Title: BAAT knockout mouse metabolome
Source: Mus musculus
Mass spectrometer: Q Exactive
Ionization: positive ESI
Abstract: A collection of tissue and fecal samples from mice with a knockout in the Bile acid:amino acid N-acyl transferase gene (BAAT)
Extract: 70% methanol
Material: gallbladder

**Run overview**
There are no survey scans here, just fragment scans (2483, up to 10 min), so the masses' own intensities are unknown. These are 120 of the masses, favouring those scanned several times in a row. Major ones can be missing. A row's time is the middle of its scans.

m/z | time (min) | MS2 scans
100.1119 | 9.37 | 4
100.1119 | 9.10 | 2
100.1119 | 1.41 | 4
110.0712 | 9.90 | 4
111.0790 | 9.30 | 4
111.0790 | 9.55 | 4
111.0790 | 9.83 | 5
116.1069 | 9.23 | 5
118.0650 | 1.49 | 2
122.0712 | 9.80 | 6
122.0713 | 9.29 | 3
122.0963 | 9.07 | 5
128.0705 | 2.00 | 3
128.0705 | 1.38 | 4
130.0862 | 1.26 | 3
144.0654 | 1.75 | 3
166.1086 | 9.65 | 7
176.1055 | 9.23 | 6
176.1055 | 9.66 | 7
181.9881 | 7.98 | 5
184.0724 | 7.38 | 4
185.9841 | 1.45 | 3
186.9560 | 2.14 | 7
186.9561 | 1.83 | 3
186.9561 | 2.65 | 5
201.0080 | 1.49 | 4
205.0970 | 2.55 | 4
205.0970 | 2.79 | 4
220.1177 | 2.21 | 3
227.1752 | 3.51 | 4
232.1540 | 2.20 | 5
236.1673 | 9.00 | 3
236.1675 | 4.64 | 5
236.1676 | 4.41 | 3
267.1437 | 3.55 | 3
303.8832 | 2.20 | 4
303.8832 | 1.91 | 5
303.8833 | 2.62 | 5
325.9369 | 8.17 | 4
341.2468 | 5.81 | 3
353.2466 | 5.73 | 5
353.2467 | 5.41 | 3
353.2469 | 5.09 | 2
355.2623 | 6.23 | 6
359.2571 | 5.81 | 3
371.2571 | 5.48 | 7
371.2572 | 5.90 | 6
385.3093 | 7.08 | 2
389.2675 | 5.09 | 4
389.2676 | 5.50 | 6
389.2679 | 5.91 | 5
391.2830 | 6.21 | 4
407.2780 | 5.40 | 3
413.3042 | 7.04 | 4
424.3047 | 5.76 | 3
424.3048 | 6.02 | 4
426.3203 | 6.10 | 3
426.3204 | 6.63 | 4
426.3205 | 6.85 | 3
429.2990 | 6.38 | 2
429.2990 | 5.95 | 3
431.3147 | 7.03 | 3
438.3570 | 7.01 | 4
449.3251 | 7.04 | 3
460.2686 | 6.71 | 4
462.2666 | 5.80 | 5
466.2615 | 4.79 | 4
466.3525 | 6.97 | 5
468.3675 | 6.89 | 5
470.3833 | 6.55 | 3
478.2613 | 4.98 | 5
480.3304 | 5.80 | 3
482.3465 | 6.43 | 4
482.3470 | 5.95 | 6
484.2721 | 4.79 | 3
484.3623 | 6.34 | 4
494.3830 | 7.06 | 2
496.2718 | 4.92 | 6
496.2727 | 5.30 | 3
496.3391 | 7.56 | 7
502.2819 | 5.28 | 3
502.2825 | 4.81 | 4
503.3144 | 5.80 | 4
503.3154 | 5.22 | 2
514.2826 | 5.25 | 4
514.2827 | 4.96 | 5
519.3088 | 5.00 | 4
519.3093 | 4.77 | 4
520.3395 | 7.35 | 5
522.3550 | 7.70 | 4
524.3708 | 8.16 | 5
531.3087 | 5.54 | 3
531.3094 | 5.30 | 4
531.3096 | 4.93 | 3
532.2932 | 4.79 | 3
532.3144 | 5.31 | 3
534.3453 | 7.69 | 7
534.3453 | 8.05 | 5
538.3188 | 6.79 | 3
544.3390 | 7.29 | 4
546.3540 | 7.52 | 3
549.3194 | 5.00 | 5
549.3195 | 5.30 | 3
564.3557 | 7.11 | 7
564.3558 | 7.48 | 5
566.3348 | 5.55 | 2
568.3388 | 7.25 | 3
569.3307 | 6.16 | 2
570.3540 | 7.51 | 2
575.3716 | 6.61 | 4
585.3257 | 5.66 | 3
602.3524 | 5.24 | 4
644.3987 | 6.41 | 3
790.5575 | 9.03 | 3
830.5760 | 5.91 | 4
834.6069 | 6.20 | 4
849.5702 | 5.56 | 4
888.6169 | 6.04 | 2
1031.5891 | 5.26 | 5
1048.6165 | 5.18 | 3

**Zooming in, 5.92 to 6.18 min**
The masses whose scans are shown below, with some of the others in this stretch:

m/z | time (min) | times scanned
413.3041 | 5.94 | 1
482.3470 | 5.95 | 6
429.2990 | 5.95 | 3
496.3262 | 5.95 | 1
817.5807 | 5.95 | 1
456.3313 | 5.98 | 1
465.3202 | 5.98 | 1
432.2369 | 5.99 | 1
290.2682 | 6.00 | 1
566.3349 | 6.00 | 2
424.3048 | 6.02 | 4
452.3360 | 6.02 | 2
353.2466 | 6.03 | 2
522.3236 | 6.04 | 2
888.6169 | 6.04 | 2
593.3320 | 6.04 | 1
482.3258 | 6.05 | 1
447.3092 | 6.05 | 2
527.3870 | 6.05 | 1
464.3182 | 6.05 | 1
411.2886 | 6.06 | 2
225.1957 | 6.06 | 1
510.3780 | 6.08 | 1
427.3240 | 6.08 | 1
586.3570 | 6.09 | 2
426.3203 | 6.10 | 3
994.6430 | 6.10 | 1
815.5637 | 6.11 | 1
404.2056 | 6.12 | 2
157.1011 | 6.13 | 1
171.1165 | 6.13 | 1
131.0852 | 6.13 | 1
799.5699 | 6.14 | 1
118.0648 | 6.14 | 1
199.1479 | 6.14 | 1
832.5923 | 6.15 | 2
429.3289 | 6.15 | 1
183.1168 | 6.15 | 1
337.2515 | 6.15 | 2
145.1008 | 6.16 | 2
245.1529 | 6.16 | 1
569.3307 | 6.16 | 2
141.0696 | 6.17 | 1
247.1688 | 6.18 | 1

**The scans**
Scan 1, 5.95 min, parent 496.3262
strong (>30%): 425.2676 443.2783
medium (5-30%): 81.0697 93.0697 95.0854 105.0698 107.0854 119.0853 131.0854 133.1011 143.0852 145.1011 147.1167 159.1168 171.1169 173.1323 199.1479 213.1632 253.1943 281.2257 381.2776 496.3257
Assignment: C27H46NO7+; most likely C27H42O7 as [M+NH4]+. No structure assigned. Confidence 0.88. Likely class: Steroids and steroid derivatives.
Annotated peaks:
81.0697 = C6H9+
93.0697 = C7H9+
95.0854 = C7H11+
105.0698 = C8H9+
107.0854 = C8H11+
119.0853 = C9H11+
131.0854 = C10H11+
133.1011 = C10H13+
143.0852 = C11H11+
145.1011 = C11H13+
147.1167 = C11H15+
159.1168 = C12H15+
171.1169 = C13H15+
173.1323 = C13H17+
199.1479 = C15H19+
213.1632 = C16H21+
253.1943 = C19H25+
381.2776 = C26H37O2+
425.2676 = C27H37O4+
443.2783 = C27H39O5+ (2 H2O + NH3 lost)
496.3257 = precursor
Possible structures for C27H42O7 [M+NH4]+ (probability):
CC(CC=CC(C(=O)O)C(=O)O)C1CCC2C3C(O)CC4CC(O)CCC4(C)C3CC(O)C12C (in silico) (18%)
not listed (82%)

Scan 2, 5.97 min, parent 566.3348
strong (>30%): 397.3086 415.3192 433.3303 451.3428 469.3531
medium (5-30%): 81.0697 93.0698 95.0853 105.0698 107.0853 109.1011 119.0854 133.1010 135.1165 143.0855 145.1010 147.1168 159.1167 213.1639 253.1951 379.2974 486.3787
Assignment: Composition C27H52NO9S+; not identified further. Confidence 0.98. Likely class: Steroids and steroid derivatives.
Annotated peaks:
81.0697 = C6H9+
93.0698 = C7H9+
95.0853 = C7H11+
105.0698 = C8H9+
107.0853 = C8H11+
109.1011 = C8H13+
119.0854 = C9H11+
133.1010 = C10H13+
135.1165 = C10H15+
143.0855 = C11H11+
145.1010 = C11H13+
147.1168 = C11H15+
159.1167 = C12H15+
213.1639 = C16H21+
253.1951 = C19H25+
451.3428 = C24H51O5S+ (C3HNO4 lost)
469.3531 = C27H49O6+ (H3NO3S lost)
486.3787 = C27H52NO6+ (SO3 lost)

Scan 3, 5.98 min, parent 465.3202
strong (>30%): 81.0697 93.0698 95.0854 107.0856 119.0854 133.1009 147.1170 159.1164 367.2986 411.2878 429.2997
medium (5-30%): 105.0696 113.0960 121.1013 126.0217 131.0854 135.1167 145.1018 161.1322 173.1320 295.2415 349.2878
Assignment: C27H45O6+; most likely C27H44O6 as [M+H]+. No structure assigned. Confidence 0.75. Likely class: Steroids and steroid derivatives.
Annotated peaks:
81.0697 = C6H9+
93.0698 = C7H9+
95.0854 = C7H11+
105.0696 = C8H9+
107.0856 = C8H11+
113.0960 = C7H13O+
119.0854 = C9H11+
121.1013 = C9H13+
131.0854 = C10H11+
133.1009 = C10H13+
135.1167 = C10H15+
145.1018 = C11H13+
147.1170 = C11H15+
159.1164 = C12H15+
161.1322 = C12H17+
173.1320 = C13H17+
349.2878 = C26H37+
367.2986 = C26H39O+
411.2878 = C27H39O3+ (3 H2O lost)
429.2997 = C27H41O4+ (2 H2O lost)

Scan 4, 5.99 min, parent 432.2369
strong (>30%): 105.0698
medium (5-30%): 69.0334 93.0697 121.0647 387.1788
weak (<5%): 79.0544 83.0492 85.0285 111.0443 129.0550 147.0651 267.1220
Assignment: Best ion formula, uncertain: C24H34NO6+. Confidence 0.85.
Annotated peaks:
69.0334 = C4H5O+
93.0697 = C7H9+
105.0698 = C8H9+
121.0647 = C8H9O+
147.0651 = C6H11O4+
267.1220 = C14H19O5+ (C10H15NO lost)
387.1788 = C22H27O6+ (C2H7N lost)

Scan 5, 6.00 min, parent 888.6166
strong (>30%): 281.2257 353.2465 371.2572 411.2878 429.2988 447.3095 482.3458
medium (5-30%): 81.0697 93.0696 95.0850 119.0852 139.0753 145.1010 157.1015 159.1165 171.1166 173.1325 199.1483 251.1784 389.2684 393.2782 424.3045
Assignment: By mass alone: 173.1325 C13H17+, 171.1166 C13H15+, 159.1165 C12H15+, 157.1015 C12H13+, 145.1010 C11H13+, 119.0852 C9H11+, 95.0850 C7H11+, 93.0696 C7H9+, 81.0697 C6H9+. No confident formula. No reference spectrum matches.

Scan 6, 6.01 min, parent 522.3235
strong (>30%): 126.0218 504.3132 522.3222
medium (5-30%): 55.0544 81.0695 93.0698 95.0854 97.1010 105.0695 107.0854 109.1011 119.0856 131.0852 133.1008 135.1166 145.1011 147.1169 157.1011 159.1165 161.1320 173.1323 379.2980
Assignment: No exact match. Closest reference: Taurocholic acid, CC(CCC(=O)NCCS(=O)(=O)O)C1CCC2C3C(O)CC4CC(O)CCC4(C)C3CC(O)C12C ([M+H-2H2O]+ 480.2778), shifted by +42.0470 (+C3H6). 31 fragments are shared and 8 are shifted. That gives C29H48NO5S+. The link is tentative.
Annotated peaks:
55.0544 = C4H7+
81.0695 = C6H9+
93.0698 = C7H9+
95.0854 = C7H11+
97.1010 = C7H13+
105.0695 = C8H9+
107.0854 = C8H11+
109.1011 = C8H13+
119.0856 = C9H11+
126.0218 = C2H8NO3S+
131.0852 = C10H11+
133.1008 = C10H13+
135.1166 = C10H15+
145.1011 = C11H13+
147.1169 = C11H15+
157.1011 = C12H13+
159.1165 = C12H15+
161.1320 = C12H17+
173.1323 = C13H17+
379.2980 = C27H39O+
522.3222 = precursor

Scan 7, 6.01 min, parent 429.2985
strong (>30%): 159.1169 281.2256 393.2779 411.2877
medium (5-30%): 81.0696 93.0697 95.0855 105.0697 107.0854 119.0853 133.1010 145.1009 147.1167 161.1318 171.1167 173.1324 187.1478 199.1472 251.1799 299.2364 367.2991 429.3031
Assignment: Elutes with scan 3, and together they fit one molecule, C27H44O6, as [M+H]+ there and [M+H-2H2O]+ here. The ion is then C27H41O4+.
Annotated peaks:
81.0696 = C6H9+
93.0697 = C7H9+
95.0855 = C7H11+
105.0697 = C8H9+
107.0854 = C8H11+
119.0853 = C9H11+
133.1010 = C10H13+
145.1009 = C11H13+
147.1167 = C11H15+
159.1169 = C12H15+
161.1318 = C12H17+
171.1167 = C13H15+
173.1324 = C13H17+
187.1478 = C14H19+
199.1472 = C15H19+
251.1799 = C19H23+ (C8H18O4 lost)
281.2256 = C21H29+ (C6H12O4 lost)
299.2364 = C21H31O+ (C6H10O3 lost)
367.2991 = C26H39O+ (CH2O3 lost)
393.2779 = C27H37O2+ (2 H2O lost)
411.2877 = C27H39O3+ (H2O lost)
429.3031 = precursor

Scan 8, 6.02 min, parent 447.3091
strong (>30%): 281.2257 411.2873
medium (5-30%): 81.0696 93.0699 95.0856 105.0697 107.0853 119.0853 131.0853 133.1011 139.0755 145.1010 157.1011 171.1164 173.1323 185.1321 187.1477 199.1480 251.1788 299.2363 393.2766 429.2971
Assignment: Composition C27H43O5+; not identified further. Confidence 0.99. Likely class: Steroids and steroid derivatives.
Annotated peaks:
81.0696 = C6H9+
93.0699 = C7H9+
95.0856 = C7H11+
105.0697 = C8H9+
107.0853 = C8H11+
119.0853 = C9H11+
131.0853 = C10H11+
133.1011 = C10H13+
139.0755 = C8H11O2+
145.1010 = C11H13+
157.1011 = C12H13+
171.1164 = C13H15+
173.1323 = C13H17+
185.1321 = C14H17+
187.1477 = C14H19+
199.1480 = C15H19+
281.2257 = C21H29+ (C6H14O5 lost)
299.2363 = C21H31O+ (C6H12O4 lost)
393.2766 = C27H37O2+ (3 H2O lost)
411.2873 = C27H39O3+ (2 H2O lost)

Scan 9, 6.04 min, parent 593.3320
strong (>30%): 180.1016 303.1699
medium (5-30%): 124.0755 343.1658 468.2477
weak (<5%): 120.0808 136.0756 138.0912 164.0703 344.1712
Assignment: [M+H]+ of C33H44N4O6, probably Urobilinogen, CCC1=C(C)C(Cc2[nH]c(Cc3[nH]c(CC4NC(=O)C(C)=C4CC)c(C)c3CCC(=O)O)c(CCC(=O)O)c2C)NC1=O. Confidence 0.71. Likely class: Tetrapyrroles and derivatives.
Annotated peaks:
120.0808 = C8H10N+
124.0755 = C7H10NO+
138.0912 = C8H12NO+
164.0703 = C9H10NO2+
180.1016 = C10H14NO2+
303.1699 = C17H23N2O3+
343.1658 = C19H23N2O4+
468.2477 = C26H34N3O5+ (C7H11NO lost)
Possible structures for C33H44N4O6 [M+H]+ (probability):
Urobilinogen, CCC1=C(C)C(Cc2[nH]c(Cc3[nH]c(CC4NC(=O)C(C)=C4CC)c(C)c3CCC(=O)O)c(CCC(=O)O)c2C)NC1=O (71%)
CCC1=C(C)C(Cc2[nH]c(Cc3[nH]c(CC4NC(=O)C(CC)=C4C)c(C)c3CCC(=O)O)c(CCC(=O)O)c2C)NC1=O (6%)
not listed (23%)

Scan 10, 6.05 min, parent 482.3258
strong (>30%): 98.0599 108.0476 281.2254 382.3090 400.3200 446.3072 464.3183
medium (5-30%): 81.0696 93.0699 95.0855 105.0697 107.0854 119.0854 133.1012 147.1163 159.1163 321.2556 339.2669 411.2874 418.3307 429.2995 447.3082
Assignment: By mass alone: 159.1163 C12H15+, 147.1163 C11H15+, 133.1012 C10H13+, 119.0854 C9H11+, 107.0854 C8H11+, 105.0697 C8H9+, 98.0599 C5H8NO+, 95.0855 C7H11+, 93.0699 C7H9+, 81.0696 C6H9+. No confident formula. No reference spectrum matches.

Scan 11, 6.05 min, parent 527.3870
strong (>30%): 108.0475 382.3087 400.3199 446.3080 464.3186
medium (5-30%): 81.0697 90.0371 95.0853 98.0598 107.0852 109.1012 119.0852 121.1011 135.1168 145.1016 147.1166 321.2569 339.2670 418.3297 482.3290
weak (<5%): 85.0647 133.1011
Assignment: Best ion formula, uncertain: C29H55N2O4S+. Confidence 0.75. Likely class: Steroids and steroid derivatives. This scan alone may not settle the call.
Annotated peaks:
81.0697 = C6H9+
85.0647 = C5H9O+
90.0371 = C3H8NS+
95.0853 = C7H11+
98.0598 = C5H8NO+
107.0852 = C8H11+
108.0475 = C3H10NOS+
109.1012 = C8H13+
119.0852 = C9H11+
121.1011 = C9H13+
133.1011 = C10H13+
135.1168 = C10H15+
145.1016 = C11H13+
147.1166 = C11H15+
321.2569 = C16H37N2O2S+
382.3087 = C26H40NO+
400.3199 = C26H42NO2+
418.3297 = C26H44NO3+
446.3080 = C27H44NO2S+
464.3186 = C27H46NO3S+
482.3290 = C27H48NO4S+ (C2H7N lost)

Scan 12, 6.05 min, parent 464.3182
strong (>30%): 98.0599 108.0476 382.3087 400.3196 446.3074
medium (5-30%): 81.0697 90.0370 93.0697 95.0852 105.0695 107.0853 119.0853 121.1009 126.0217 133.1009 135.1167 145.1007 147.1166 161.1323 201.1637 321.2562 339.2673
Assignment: Best ion formula, uncertain: C27H46NO3S+. Confidence 0.80.
Annotated peaks:
81.0697 = C6H9+
90.0370 = C3H8NS+
93.0697 = C7H9+
95.0852 = C7H11+
98.0599 = C5H8NO+
105.0695 = C8H9+
107.0853 = C8H11+
108.0476 = C3H10NOS+
119.0853 = C9H11+
121.1009 = C9H13+
126.0217 = C2H8NO3S+
133.1009 = C10H13+
135.1167 = C10H15+
145.1007 = C11H13+
147.1166 = C11H15+
161.1323 = C12H17+
201.1637 = C15H21+
321.2562 = C24H33+
339.2673 = C24H35O+
382.3087 = C26H40NO+
400.3196 = C26H42NO2+ (CH4OS lost)
446.3074 = C27H44NO2S+ (H2O lost)

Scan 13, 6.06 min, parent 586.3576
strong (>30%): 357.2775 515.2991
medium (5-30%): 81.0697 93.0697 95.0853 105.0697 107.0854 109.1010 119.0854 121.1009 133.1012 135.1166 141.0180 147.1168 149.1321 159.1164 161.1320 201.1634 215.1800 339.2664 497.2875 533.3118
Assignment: Tentatively chenodeoxycholoyl-24-O-(beta-glucuronate), CC(CCC(=O)OC1OC(C(=O)O)C(O)C(O)C1O)C1CCC2C3C(O)CC4CC(O)CCC4(C)C3CCC12C or a related isomer (C30H48O10, [M+NH4]+). Confidence 0.52. Likely class: Steroids and steroid derivatives.
Annotated peaks:
81.0697 = C6H9+
93.0697 = C7H9+
95.0853 = C7H11+
105.0697 = C8H9+
107.0854 = C8H11+
109.1010 = C8H13+
119.0854 = C9H11+
121.1009 = C9H13+
133.1012 = C10H13+
135.1166 = C10H15+
141.0180 = C6H5O4+
147.1168 = C11H15+
149.1321 = C11H17+
159.1164 = C12H15+
161.1320 = C12H17+
201.1634 = C15H21+
215.1800 = C16H23+
357.2775 = C24H37O2+
497.2875 = C30H41O6+
515.2991 = C30H43O7+
533.3118 = C30H45O8+ (2 H2O + NH3 lost)
Possible structures for C30H48O10 [M+NH4]+ (probability):
chenodeoxycholoyl-24-O-(beta-glucuronate), CC(CCC(=O)OC1OC(C(=O)O)C(O)C(O)C1O)C1CCC2C3C(O)CC4CC(O)CCC4(C)C3CCC12C (22%)
hyodeoxycholate 6-O-(beta-glucuronate), CC(CCC(=O)O)C1CCC2C3CC(OC4OC(C(=O)O)C(O)C(O)C4O)C4CC(O)CCC4(C)C3CCC12C (13%)
hyodeoxycholoyl-24-O-(beta-glucuronate), CC(CCC(=O)OC1OC(C(=O)O)C(O)C(O)C1O)C1CCC2C3CC(O)C4CC(O)CCC4(C)C3CCC12C (8%)
deoxycholoyl-24-O-(beta-glucuronate), CC(CCC(=O)OC1OC(C(=O)O)C(O)C(O)C1O)C1CCC2C3CCC4CC(O)CCC4(C)C3CC(O)C12C (8%)
CC(CCC(=O)O)C1CCC2C3C(O)CC4CC(OC5OC(C(=O)O)C(O)C(O)C5O)CCC4(C)C3CCC12C (6%)
not listed (43%)

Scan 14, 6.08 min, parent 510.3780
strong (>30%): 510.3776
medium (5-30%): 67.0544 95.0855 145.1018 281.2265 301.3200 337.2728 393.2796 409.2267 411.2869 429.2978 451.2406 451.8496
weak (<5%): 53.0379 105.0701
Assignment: Best ion formula, uncertain: C29H52NO6+. This scan alone may not settle the call. Confidence 0.74.
Annotated peaks:
53.0379 = C4H5+
67.0544 = C5H7+
95.0855 = C7H11+
105.0701 = C8H9+
145.1018 = C11H13+
337.2728 = C21H37O3+ (C8H15NO3 lost)
393.2796 = C27H37O2+
429.2978 = C27H41O4+
510.3776 = precursor

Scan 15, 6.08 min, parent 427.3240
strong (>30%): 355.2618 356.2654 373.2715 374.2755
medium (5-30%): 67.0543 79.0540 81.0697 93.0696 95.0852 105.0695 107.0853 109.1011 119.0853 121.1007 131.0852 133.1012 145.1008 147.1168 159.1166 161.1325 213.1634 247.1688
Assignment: Composition C24H44NO5+; not identified further. Confidence 0.98. Likely class: Steroids and steroid derivatives. What was isolated is the M+1 isotope of that ion.

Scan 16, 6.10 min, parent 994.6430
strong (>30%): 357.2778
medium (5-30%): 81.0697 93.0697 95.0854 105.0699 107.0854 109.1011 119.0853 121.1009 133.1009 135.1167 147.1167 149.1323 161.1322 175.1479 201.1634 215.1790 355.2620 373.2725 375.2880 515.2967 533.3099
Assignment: By mass alone: 161.1322 C12H17+, 149.1323 C11H17+, 147.1167 C11H15+, 135.1167 C10H15+, 133.1009 C10H13+, 121.1009 C9H13+, 119.0853 C9H11+, 109.1011 C8H13+, 107.0854 C8H11+, 105.0699 C8H9+, 95.0854 C7H11+, 93.0697 C7H9+, 81.0697 C6H9+. No confident formula. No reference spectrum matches.

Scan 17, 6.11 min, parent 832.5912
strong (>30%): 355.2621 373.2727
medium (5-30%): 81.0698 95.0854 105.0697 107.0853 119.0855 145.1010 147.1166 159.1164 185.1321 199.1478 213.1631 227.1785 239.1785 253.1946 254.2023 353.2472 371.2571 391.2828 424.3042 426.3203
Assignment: Best ion formula, uncertain: C48H82NO10+. Confidence 0.82. Likely class: Steroids and steroid derivatives.
Annotated peaks:
81.0698 = C6H9+
95.0854 = C7H11+
105.0697 = C8H9+
107.0853 = C8H11+
119.0855 = C9H11+
145.1010 = C11H13+
147.1166 = C11H15+
159.1164 = C12H15+
185.1321 = C14H17+
199.1478 = C15H19+
213.1631 = C16H21+
227.1785 = C17H23+
239.1785 = C18H23+
253.1946 = C19H25+
254.2023 = C19H26+•
353.2472 = C24H33O2+
355.2621 = C24H35O2+
371.2571 = C24H35O3+
373.2727 = C24H37O3+
391.2828 = C24H39O4+
424.3042 = C24H42NO5+
426.3203 = C24H44NO5+

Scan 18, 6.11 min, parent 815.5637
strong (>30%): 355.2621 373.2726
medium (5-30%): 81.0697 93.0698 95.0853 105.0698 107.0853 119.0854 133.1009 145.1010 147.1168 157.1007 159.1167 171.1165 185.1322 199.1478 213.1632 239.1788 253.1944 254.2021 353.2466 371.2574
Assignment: Best ion formula, uncertain: C48H79O10+. This ion alone may not settle the call. Confidence 0.78.
Annotated peaks:
81.0697 = C6H9+
93.0698 = C7H9+
95.0853 = C7H11+
105.0698 = C8H9+
107.0853 = C8H11+
119.0854 = C9H11+
133.1009 = C10H13+
145.1010 = C11H13+
147.1168 = C11H15+
157.1007 = C12H13+
159.1167 = C12H15+
171.1165 = C13H15+
185.1322 = C14H17+
199.1478 = C15H19+
213.1632 = C16H21+
239.1788 = C18H23+
253.1944 = C19H25+
254.2021 = C19H26+•
353.2466 = C24H33O2+
355.2621 = C24H35O2+
371.2574 = C24H35O3+
373.2726 = C24H37O3+

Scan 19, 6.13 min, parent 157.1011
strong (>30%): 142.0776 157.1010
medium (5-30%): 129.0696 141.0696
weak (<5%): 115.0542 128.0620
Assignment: Composition C12H13+; not identified further. Confidence 1.00.
Annotated peaks:
115.0542 = C9H7+ (C3H6 lost)
129.0696 = C10H9+ (C2H4 lost)
141.0696 = C11H9+ (CH4 lost)
142.0776 = C11H10+•
157.1010 = precursor

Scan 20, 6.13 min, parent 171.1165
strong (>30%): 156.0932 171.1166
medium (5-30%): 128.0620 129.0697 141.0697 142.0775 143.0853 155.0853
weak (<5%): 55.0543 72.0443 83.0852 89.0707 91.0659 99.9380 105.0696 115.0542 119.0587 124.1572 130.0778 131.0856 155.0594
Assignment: Composition C13H15+; not identified further. Confidence 0.98.
Annotated peaks:
105.0696 = C8H9+ (C5H6 lost)
115.0542 = C9H7+ (C4H8 lost)
128.0620 = C10H8+•
129.0697 = C10H9+ (C3H6 lost)
141.0697 = C11H9+ (C2H6 lost)
142.0775 = C11H10+•
143.0853 = C11H11+ (C2H4 lost)
155.0853 = C12H11+ (CH4 lost)
156.0932 = C12H12+•
171.1166 = precursor

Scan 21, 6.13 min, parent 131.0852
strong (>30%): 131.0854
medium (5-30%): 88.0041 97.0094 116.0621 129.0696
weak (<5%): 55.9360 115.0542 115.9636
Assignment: Composition C10H11+; not identified further. Possibly formed in the source.

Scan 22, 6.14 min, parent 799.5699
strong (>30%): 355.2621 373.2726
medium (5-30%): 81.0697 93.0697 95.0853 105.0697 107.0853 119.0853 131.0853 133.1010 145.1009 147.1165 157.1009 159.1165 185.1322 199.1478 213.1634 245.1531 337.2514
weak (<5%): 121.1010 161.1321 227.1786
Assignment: Composition C48H79O9+; not identified further. This ion alone may not settle the call. Confidence 0.93.
Annotated peaks:
81.0697 = C6H9+
93.0697 = C7H9+
95.0853 = C7H11+
105.0697 = C8H9+
107.0853 = C8H11+
119.0853 = C9H11+
121.1010 = C9H13+
131.0853 = C10H11+
133.1010 = C10H13+
145.1009 = C11H13+
147.1165 = C11H15+
157.1009 = C12H13+
159.1165 = C12H15+
161.1321 = C12H17+
185.1322 = C14H17+
199.1478 = C15H19+
213.1634 = C16H21+
227.1786 = C17H23+
245.1531 = C16H21O2+
337.2514 = C24H33O+
355.2621 = C24H35O2+
373.2726 = C24H37O3+

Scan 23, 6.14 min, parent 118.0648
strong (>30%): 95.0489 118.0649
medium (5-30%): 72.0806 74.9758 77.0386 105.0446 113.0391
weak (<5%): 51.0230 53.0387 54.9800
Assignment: Composition C8H8N+; not identified further. This scan alone may not settle the call. Much of the strong signal is not assigned to this ion.

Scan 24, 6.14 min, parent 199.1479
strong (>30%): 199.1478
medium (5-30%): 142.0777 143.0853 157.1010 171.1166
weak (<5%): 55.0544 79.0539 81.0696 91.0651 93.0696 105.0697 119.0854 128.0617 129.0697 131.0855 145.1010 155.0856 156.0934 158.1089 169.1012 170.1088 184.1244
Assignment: Composition C15H19+; not identified further. Confidence 1.00.
Annotated peaks:
55.0544 = C4H7+ (C11H12 lost)
79.0539 = C6H7+ (C9H12 lost)
81.0696 = C6H9+ (C9H10 lost)
93.0696 = C7H9+ (C8H10 lost)
105.0697 = C8H9+ (C7H10 lost)
119.0854 = C9H11+ (C6H8 lost)
129.0697 = C10H9+ (C5H10 lost)
131.0855 = C10H11+ (C5H8 lost)
142.0777 = C11H10+•
143.0853 = C11H11+ (C4H8 lost)
145.1010 = C11H13+ (C4H6 lost)
155.0856 = C12H11+ (C3H8 lost)
156.0934 = C12H12+•
157.1010 = C12H13+ (C3H6 lost)
169.1012 = C13H13+ (C2H6 lost)
170.1088 = C13H14+•
171.1166 = C13H15+ (C2H4 lost)
184.1244 = C14H16+•
199.1478 = precursor

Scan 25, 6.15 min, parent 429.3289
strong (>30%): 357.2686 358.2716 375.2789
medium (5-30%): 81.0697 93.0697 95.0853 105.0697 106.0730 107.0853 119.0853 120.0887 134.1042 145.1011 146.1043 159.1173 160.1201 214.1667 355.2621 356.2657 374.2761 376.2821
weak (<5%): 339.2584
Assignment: By mass alone: 159.1173 C12H15+, 145.1011 C11H13+, 119.0853 C9H11+, 107.0853 C8H11+, 105.0697 C8H9+, 95.0853 C7H11+, 93.0697 C7H9+, 81.0697 C6H9+. No confident formula. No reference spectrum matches.

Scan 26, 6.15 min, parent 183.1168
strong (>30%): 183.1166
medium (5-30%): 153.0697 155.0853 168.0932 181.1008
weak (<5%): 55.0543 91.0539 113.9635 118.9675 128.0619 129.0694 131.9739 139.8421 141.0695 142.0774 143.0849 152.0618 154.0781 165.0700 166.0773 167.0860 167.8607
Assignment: Composition C14H15+; not identified further. Confidence 1.00.
Annotated peaks:
141.0695 = C11H9+ (C3H6 lost)
142.0774 = C11H10+•
143.0849 = C11H11+ (C3H4 lost)
153.0697 = C12H9+ (C2H6 lost)
155.0853 = C12H11+ (C2H4 lost)
167.0860 = C13H11+ (CH4 lost)
168.0932 = C13H12+•
183.1166 = precursor

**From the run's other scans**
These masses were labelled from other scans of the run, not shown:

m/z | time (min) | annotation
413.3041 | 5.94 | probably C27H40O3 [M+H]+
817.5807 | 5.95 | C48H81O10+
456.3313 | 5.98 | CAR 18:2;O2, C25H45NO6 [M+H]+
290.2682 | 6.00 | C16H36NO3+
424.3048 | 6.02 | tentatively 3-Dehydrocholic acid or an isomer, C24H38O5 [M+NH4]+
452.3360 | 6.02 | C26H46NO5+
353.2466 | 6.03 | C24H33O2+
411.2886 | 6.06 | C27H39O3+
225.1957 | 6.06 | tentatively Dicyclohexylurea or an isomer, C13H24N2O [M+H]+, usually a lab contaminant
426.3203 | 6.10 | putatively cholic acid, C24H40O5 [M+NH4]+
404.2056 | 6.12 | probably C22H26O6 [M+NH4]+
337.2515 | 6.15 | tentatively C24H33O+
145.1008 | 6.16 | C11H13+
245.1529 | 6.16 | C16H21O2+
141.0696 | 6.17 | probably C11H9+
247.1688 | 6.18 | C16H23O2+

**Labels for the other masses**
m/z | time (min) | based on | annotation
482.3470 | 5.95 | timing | probably [M+NH4]+ of the molecule that gives 465.3202 (C27H44O6)
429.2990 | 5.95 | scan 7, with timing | probably [M+H-2H2O]+ of the molecule that gives 465.3202 (C27H44O6)
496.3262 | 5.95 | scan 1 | probably C27H42O7 [M+NH4]+
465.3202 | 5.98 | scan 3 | probably C27H44O6 [M+H]+
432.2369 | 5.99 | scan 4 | tentatively C24H34NO6+
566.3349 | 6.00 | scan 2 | C27H52NO9S+
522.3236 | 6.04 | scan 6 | C29H48NO5S+
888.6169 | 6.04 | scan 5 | unassigned
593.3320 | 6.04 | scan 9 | likely Urobilinogen, C33H44N4O6 [M+H]+
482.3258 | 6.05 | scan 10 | unassigned
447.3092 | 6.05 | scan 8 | C27H43O5+
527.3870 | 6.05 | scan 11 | tentatively C29H55N2O4S+
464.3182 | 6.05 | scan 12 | tentatively C27H46NO3S+
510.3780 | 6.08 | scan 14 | tentatively C29H52NO6+
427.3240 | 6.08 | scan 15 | perhaps an isotope peak of C24H44NO5+
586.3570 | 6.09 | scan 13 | tentatively chenodeoxycholoyl-24-O-(beta-glucuronate) or an isomer, C30H48O10 [M+NH4]+
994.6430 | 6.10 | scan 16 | unassigned
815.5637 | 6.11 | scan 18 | tentatively C48H79O10+
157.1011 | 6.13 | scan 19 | C12H13+
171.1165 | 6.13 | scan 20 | C13H15+
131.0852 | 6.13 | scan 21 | probably C10H11+
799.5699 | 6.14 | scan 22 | probably C48H79O9+
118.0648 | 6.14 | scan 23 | probably C8H8N+ (the spectrum may be mixed)
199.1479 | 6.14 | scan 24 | C15H19+
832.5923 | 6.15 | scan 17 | tentatively C48H82NO10+
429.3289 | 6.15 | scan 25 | unassigned
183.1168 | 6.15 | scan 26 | C14H15+
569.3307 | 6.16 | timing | probably [M+H]+ of the molecule that gives 586.3570 (tentatively chenodeoxycholoyl-24-O-(beta-glucuronate) or an isomer)

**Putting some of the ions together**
- At 5.98 min, 3 masses probably come from one molecule, C27H44O6: 465.3202 [M+H]+, 482.3470 [M+NH4]+ and 429.2990 [M+H-2H2O]+.
- At 6.09 min, 2 masses probably come from one molecule, tentatively chenodeoxycholoyl-24-O-(beta-glucuronate) or an isomer (C30H48O10): 586.3570 [M+NH4]+ and 569.3307 [M+H]+.